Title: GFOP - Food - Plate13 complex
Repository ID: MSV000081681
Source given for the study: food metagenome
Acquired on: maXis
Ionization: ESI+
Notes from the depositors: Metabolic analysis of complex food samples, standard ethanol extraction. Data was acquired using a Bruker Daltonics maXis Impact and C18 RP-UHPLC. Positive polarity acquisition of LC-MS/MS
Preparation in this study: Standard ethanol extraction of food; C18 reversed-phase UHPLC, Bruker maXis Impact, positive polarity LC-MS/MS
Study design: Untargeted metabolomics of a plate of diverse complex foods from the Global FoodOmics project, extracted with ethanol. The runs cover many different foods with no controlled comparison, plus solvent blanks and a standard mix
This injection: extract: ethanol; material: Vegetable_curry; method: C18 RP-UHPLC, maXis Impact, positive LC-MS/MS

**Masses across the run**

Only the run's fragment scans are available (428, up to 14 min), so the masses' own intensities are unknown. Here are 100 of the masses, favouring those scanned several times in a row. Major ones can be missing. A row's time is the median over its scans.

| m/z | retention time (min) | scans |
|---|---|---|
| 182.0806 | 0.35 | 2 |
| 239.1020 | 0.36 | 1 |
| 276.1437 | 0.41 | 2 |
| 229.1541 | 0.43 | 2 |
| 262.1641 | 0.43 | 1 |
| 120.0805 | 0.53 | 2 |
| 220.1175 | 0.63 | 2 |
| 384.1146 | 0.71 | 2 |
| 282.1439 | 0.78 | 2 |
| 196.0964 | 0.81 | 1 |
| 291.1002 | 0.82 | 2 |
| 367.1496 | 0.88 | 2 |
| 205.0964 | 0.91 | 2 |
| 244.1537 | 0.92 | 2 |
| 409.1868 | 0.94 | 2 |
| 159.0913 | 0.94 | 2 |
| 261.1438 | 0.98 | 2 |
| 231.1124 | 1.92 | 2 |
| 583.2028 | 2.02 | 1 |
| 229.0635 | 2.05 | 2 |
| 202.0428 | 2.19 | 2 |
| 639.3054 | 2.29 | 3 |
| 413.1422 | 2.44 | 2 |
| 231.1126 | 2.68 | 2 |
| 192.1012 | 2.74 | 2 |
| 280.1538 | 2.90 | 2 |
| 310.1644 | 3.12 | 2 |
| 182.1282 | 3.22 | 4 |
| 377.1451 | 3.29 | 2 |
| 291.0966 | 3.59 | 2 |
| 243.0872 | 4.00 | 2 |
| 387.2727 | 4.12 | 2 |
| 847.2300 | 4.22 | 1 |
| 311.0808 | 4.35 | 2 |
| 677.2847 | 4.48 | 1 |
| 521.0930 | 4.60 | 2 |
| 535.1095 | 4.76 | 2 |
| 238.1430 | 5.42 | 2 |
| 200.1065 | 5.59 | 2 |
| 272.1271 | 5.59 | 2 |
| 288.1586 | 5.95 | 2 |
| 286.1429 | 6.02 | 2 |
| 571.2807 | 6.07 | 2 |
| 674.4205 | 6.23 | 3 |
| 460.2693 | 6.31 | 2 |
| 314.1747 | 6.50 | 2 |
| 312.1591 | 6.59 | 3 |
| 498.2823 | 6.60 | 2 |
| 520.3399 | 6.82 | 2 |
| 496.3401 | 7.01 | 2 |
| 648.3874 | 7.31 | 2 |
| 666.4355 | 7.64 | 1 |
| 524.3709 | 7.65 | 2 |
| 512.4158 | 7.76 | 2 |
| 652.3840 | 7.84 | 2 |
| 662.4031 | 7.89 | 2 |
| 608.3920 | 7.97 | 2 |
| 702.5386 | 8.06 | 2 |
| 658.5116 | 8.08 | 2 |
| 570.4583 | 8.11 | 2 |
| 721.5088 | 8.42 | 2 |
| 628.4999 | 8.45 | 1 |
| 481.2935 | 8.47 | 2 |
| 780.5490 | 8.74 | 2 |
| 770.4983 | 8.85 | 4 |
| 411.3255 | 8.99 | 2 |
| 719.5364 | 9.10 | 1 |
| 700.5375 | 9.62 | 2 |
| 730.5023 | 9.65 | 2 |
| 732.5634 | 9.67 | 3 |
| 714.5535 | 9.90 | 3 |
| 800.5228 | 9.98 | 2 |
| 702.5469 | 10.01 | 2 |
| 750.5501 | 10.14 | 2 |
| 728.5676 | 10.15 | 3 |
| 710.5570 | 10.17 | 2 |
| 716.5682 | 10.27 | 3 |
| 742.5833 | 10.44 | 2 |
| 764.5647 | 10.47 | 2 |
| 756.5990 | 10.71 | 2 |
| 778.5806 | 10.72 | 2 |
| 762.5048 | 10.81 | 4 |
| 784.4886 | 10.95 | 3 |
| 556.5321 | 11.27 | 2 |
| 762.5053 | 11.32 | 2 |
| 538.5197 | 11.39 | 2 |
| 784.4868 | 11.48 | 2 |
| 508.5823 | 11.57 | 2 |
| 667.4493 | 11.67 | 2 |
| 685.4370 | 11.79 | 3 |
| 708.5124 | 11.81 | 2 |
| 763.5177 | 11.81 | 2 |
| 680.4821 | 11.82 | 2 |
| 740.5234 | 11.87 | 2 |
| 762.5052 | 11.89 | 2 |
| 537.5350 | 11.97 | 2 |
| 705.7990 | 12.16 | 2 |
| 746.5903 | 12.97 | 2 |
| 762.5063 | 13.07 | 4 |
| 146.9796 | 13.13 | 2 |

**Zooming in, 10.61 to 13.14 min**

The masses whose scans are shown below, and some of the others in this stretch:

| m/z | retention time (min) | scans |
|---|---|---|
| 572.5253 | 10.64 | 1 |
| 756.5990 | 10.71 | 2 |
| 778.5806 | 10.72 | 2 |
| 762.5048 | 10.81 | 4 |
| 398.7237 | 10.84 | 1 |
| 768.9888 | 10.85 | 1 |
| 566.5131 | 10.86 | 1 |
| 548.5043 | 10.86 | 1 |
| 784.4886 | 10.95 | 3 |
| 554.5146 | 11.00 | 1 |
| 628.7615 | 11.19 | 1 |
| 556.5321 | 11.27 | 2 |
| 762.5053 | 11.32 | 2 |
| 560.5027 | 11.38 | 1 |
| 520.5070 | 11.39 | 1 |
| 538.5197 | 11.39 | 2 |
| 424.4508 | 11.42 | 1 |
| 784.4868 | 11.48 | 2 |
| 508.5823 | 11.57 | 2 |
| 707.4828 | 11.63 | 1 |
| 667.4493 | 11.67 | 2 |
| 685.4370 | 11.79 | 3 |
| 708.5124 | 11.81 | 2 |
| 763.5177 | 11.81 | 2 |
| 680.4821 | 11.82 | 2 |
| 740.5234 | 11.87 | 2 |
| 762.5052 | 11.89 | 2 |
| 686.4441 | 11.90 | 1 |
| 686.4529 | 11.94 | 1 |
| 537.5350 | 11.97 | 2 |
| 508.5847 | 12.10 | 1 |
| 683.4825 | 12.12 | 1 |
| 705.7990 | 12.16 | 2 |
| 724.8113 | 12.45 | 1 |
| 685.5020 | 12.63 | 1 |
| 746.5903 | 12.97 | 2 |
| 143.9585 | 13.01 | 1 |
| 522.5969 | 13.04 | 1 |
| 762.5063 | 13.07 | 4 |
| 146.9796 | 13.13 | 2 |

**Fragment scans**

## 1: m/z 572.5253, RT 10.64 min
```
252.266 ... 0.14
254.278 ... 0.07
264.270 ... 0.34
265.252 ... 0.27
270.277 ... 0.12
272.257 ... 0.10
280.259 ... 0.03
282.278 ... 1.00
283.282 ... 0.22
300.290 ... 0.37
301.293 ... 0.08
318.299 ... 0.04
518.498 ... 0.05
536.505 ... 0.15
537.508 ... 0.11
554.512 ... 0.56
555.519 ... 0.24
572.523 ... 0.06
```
Assigned ions: 554.512 C34H68NO4+, 536.505 C34H66NO3+, 300.290 C18H38NO2+, 282.278 C18H36NO+, 265.252 C18H33O+, 264.270 C18H34N+. Likely formula C34H69NO5 ([M+H]+, ion C34H70NO5+).

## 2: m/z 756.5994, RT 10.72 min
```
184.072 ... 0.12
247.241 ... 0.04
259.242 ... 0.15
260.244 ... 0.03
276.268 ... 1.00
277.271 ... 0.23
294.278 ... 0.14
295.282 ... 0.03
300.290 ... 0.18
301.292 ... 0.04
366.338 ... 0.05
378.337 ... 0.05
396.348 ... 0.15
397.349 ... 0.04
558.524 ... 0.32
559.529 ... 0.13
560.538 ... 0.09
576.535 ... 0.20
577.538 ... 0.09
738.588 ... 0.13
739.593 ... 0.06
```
Assigned product ions: 576.535 C37H70NO3+, 558.524 C37H68NO2+, 276.268 C19H34N+. Likely formula C43H81NO9 ([M+H]+, ion C43H82NO9+). Likely class: Sphingolipids.

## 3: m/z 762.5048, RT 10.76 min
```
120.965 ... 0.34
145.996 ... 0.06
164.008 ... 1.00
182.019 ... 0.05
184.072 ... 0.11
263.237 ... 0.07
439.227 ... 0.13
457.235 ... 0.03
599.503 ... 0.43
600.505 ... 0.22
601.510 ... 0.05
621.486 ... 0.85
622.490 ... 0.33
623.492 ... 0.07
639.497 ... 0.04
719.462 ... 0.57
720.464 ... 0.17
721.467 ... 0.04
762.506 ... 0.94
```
Assigned product ions: 719.462 C39H69NaO8P+, 263.237 C18H31O+, 182.019 C2H10NNaO5P+, 164.008 C2H8NNaO4P+, 145.996 C2H6NNaO3P+. Ion formula C41H74NNaO8P+; adduct and structure open. Likely class: Glycerophospholipids.

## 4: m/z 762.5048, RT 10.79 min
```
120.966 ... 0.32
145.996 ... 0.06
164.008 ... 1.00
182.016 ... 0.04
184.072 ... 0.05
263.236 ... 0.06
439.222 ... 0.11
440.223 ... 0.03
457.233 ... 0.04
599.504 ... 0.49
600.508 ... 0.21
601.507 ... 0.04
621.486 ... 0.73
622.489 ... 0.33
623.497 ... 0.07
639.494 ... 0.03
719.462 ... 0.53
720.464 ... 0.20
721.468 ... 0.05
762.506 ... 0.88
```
Likely formula C41H74NO8P ([M+Na]+, ion C41H74NNaO8P+). Likely class: Glycerophospholipids.

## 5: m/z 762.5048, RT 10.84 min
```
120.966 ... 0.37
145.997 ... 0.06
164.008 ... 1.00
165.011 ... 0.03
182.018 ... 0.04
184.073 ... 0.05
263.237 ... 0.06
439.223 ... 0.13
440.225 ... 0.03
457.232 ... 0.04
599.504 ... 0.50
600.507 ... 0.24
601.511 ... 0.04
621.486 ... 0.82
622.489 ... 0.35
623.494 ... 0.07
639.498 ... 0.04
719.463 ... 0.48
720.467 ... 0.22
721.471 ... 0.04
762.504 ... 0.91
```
Fragment formulas: 719.463 C39H69NaO8P+, 164.008 C2H8NNaO4P+. Ion formula C41H74NNaO8P+; adduct and structure open. Likely class: Glycerophospholipids.

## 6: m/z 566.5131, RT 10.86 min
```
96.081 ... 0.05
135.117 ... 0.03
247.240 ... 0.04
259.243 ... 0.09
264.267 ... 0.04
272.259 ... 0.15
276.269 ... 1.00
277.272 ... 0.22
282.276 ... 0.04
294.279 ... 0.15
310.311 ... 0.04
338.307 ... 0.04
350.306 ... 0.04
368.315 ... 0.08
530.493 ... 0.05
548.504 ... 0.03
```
Assigned ions: 294.279 C19H36NO+, 276.269 C19H34N+, 272.259 C16H34NO2+, 259.243 C19H31+. Probably Cer 35:2;O3, C35H67NO4, as [M+H]+.

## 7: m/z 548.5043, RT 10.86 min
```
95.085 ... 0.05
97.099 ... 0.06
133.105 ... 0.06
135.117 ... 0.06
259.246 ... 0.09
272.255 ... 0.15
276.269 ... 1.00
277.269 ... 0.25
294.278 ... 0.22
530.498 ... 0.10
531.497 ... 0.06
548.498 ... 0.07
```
Elutes with scan 6, and the two masses fit one molecule, C35H67NO4, as [M+H]+ there and [M+H-H2O]+ here. So this ion is probably C35H66NO3+.

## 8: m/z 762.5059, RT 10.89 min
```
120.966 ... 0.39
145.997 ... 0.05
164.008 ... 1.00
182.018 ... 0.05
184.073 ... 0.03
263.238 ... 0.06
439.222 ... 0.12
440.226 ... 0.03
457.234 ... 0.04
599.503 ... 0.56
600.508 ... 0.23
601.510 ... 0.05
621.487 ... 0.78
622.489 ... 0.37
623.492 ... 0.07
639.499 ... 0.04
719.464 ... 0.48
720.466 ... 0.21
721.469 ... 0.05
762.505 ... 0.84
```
Fragments: 719.464 C39H69NaO8P+, 263.238 C18H31O+, 182.018 C2H10NNaO5P+, 164.008 C2H8NNaO4P+, 145.997 C2H6NNaO3P+. Likely formula C41H74NO8P ([M+Na]+, ion C41H74NNaO8P+). Likely class: Glycerophospholipids.

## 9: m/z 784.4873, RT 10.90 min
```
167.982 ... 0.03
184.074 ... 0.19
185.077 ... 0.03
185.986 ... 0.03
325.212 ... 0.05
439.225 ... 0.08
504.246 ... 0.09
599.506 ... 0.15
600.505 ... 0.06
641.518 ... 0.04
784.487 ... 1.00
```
Assigned ions: 504.246 C27H39NO6P+, 184.074 C5H15NO4P+. Level 4: C45H71NO8P+.

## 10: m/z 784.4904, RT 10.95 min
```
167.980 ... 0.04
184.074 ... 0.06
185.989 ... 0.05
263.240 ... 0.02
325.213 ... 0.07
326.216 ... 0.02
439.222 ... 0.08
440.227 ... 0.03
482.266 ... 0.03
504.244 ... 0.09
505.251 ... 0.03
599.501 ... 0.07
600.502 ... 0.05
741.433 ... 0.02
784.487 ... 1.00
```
Fragments: 599.501 C39H67O4+, 482.266 C25H41NO6P+, 439.222 C23H36O6P+. Level 4: C45H71NO8P+.

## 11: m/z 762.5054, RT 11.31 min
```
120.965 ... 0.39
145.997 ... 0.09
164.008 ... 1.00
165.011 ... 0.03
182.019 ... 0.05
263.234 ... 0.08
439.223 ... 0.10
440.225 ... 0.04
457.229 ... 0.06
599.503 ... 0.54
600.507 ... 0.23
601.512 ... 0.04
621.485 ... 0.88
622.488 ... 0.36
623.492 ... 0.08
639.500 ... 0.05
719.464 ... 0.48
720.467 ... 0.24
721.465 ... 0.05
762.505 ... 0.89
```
Peaks explained: 719.464 C39H69NaO8P+, 164.008 C2H8NNaO4P+. Likely formula C41H74NO8P ([M+Na]+, ion C41H74NNaO8P+). Likely class: Glycerophospholipids.

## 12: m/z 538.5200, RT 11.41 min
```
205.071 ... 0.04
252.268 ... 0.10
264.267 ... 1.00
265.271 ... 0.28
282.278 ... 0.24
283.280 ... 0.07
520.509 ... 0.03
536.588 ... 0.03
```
Assigned product ions: 282.278 C18H36NO+, 264.267 C18H34N+. Lipid: Cer 18:1;O2/16:0 (C34H67NO3, [M+H]+).

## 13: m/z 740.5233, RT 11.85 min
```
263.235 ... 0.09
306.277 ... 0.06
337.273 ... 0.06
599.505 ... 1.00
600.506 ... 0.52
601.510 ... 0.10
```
Fragment formulas: 600.506 C35H71NO4P+, 599.505 C39H67O4+, 337.273 C21H37O3+, 306.277 C20H36NO+, 263.235 C18H31O+. Lipid: PE 36:4 (C41H74NO8P, [M+H]+).

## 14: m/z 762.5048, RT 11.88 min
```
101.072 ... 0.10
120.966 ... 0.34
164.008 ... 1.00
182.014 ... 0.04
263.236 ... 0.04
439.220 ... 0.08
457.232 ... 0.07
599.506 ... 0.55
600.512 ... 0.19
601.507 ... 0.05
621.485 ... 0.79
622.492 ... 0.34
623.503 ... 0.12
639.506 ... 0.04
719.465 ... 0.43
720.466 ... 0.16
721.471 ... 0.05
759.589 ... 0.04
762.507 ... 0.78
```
Comes out with scan 13, and the two masses fit one molecule, C41H74NO8P, as [M+H]+ there and [M+Na]+ here. The ion is then C41H74NNaO8P+.

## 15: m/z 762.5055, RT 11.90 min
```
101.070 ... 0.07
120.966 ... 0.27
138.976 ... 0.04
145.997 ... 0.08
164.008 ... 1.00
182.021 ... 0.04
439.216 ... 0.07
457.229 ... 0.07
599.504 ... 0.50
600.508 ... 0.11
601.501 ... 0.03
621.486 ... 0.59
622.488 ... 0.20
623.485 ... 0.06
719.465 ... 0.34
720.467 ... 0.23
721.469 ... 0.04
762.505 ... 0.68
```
Comes out with scan 13, and together they fit one molecule, C41H74NO8P, as [M+H]+ there and [M+Na]+ here. The ion is then C41H74NNaO8P+.

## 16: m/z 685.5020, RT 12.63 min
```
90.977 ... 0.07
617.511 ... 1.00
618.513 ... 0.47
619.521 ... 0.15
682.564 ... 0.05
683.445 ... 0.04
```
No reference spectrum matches. Formula candidates: C46H69O2S+, score 0.09.

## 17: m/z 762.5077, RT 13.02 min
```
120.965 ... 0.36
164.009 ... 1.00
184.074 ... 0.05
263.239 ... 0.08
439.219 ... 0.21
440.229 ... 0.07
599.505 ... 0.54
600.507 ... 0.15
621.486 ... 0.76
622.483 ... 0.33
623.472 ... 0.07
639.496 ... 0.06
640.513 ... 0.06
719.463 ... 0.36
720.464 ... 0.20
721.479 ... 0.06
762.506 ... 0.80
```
Assigned ions: 719.463 C39H69NaO8P+, 439.219 C21H37NaO6P+, 164.009 C2H8NNaO4P+. Ion formula C41H74NNaO8P+; adduct and structure open. Likely class: Glycerophospholipids.

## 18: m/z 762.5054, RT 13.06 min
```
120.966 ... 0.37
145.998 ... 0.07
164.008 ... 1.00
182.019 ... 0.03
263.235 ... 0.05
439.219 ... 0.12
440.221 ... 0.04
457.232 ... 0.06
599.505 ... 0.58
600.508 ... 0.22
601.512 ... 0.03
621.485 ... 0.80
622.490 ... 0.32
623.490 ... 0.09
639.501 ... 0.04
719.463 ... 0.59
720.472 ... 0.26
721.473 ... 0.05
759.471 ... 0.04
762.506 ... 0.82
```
Assigned product ions: 719.463 C39H69NaO8P+, 599.505 C39H67O4+, 164.008 C2H8NNaO4P+, 145.998 C2H6NNaO3P+. Likely formula C41H74NO8P ([M+Na]+, ion C41H74NNaO8P+). Likely class: Glycerophospholipids.

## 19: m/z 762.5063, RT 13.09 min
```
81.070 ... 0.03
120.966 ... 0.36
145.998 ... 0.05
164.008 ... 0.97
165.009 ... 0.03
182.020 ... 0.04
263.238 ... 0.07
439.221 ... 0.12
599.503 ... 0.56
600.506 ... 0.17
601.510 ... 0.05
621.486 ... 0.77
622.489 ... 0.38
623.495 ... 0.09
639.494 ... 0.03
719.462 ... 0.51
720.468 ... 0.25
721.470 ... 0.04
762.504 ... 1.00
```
Peaks explained: 719.462 C39H69NaO8P+, 622.489 C35H70NNaO4P+, 263.238 C18H31O+, 164.008 C2H8NNaO4P+, 145.998 C2H6NNaO3P+. Likely formula C41H74NO8P ([M+Na]+, ion C41H74NNaO8P+). Likely class: Glycerophospholipids.

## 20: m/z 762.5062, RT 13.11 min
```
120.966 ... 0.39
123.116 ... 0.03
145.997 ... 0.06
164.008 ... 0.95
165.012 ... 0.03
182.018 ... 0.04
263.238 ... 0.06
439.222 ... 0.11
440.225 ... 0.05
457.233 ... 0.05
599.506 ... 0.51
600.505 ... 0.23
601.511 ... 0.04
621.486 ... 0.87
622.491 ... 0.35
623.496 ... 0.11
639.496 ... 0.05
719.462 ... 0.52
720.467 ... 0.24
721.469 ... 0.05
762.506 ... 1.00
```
Assigned product ions: 719.462 C39H69NaO8P+, 599.506 C39H67O4+, 263.238 C18H31O+, 164.008 C2H8NNaO4P+, 145.997 C2H6NNaO3P+. Likely formula C41H74NO8P ([M+Na]+, ion C41H74NNaO8P+). Likely class: Glycerophospholipids.

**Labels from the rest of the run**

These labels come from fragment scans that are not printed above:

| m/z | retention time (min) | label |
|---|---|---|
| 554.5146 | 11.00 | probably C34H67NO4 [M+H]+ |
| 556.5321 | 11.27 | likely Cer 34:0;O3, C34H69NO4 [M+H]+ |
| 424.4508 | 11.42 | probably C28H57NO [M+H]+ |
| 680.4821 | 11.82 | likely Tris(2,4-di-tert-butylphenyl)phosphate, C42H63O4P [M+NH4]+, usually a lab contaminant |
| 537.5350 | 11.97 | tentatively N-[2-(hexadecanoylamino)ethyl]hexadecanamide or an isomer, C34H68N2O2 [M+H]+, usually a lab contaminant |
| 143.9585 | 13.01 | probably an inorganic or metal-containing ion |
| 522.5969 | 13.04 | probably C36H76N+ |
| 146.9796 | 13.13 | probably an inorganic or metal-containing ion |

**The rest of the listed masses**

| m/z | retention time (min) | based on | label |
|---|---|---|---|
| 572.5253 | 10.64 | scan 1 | probably C34H69NO5 [M+H]+ |
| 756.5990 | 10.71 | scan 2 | probably C43H81NO9 [M+H]+ |
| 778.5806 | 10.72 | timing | probably [M+Na]+ of the molecule that gives 756.5990 (C43H81NO9) |
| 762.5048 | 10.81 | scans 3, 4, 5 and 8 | probably C41H74NO8P [M+Na]+ |
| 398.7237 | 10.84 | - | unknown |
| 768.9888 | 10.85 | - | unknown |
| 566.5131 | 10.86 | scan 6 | likely Cer 35:2;O3, C35H67NO4 [M+H]+ |
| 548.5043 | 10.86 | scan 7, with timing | probably [M+H-H2O]+ of the molecule that gives 566.5131 (likely Cer 35:2;O3) |
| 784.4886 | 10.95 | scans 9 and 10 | C45H71NO8P+ |
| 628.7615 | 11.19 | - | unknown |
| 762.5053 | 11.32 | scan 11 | probably C41H74NO8P [M+Na]+ |
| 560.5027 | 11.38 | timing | probably [M+Na]+ of the molecule that gives 538.5197 (Cer 18:1;O2/16:0) |
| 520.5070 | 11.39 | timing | probably [M+H-H2O]+ of the molecule that gives 538.5197 (Cer 18:1;O2/16:0) |
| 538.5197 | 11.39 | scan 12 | Cer 18:1;O2/16:0, C34H67NO3 [M+H]+ |
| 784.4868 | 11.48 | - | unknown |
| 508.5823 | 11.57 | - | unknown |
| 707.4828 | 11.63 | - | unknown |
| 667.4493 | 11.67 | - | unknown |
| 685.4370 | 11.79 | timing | probably [M+Na]+ of the molecule that gives 680.4821 (likely Tris(2,4-di-tert-butylphenyl)phosphate), usually a lab contaminant |
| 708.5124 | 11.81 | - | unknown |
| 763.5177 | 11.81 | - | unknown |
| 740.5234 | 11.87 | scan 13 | PE 36:4, C41H74NO8P [M+H]+ |
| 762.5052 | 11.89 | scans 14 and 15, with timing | probably [M+Na]+ of the molecule that gives 740.5234 (PE 36:4) |
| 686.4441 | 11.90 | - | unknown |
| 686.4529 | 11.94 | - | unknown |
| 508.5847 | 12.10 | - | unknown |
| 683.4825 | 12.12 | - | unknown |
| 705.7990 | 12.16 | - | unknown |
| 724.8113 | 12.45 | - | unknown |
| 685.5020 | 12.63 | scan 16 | unknown |
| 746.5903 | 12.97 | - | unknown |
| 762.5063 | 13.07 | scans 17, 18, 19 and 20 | probably C41H74NO8P [M+Na]+ |

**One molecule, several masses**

- At 10.71 min, 2 masses probably come from one molecule, C43H81NO9: 756.5990 [M+H]+ and 778.5806 [M+Na]+.
- At 10.86 min, 2 masses probably come from one molecule, likely Cer 35:2;O3 (C35H67NO4): 566.5131 [M+H]+ and 548.5043 [M+H-H2O]+.
- At 11.39 min, 3 masses probably come from one molecule, Cer 18:1;O2/16:0 (C34H67NO3): 538.5197 [M+H]+, 560.5027 [M+Na]+ and 520.5070 [M+H-H2O]+.
- At 11.82 min, 2 masses probably come from one molecule, likely Tris(2,4-di-tert-butylphenyl)phosphate (C42H63O4P), usually a lab contaminant: 680.4821 [M+NH4]+ and 685.4370 [M+Na]+.
- At 11.87 min, 2 masses probably come from one molecule, PE 36:4 (C41H74NO8P): 740.5234 [M+H]+ and 762.5052 [M+Na]+.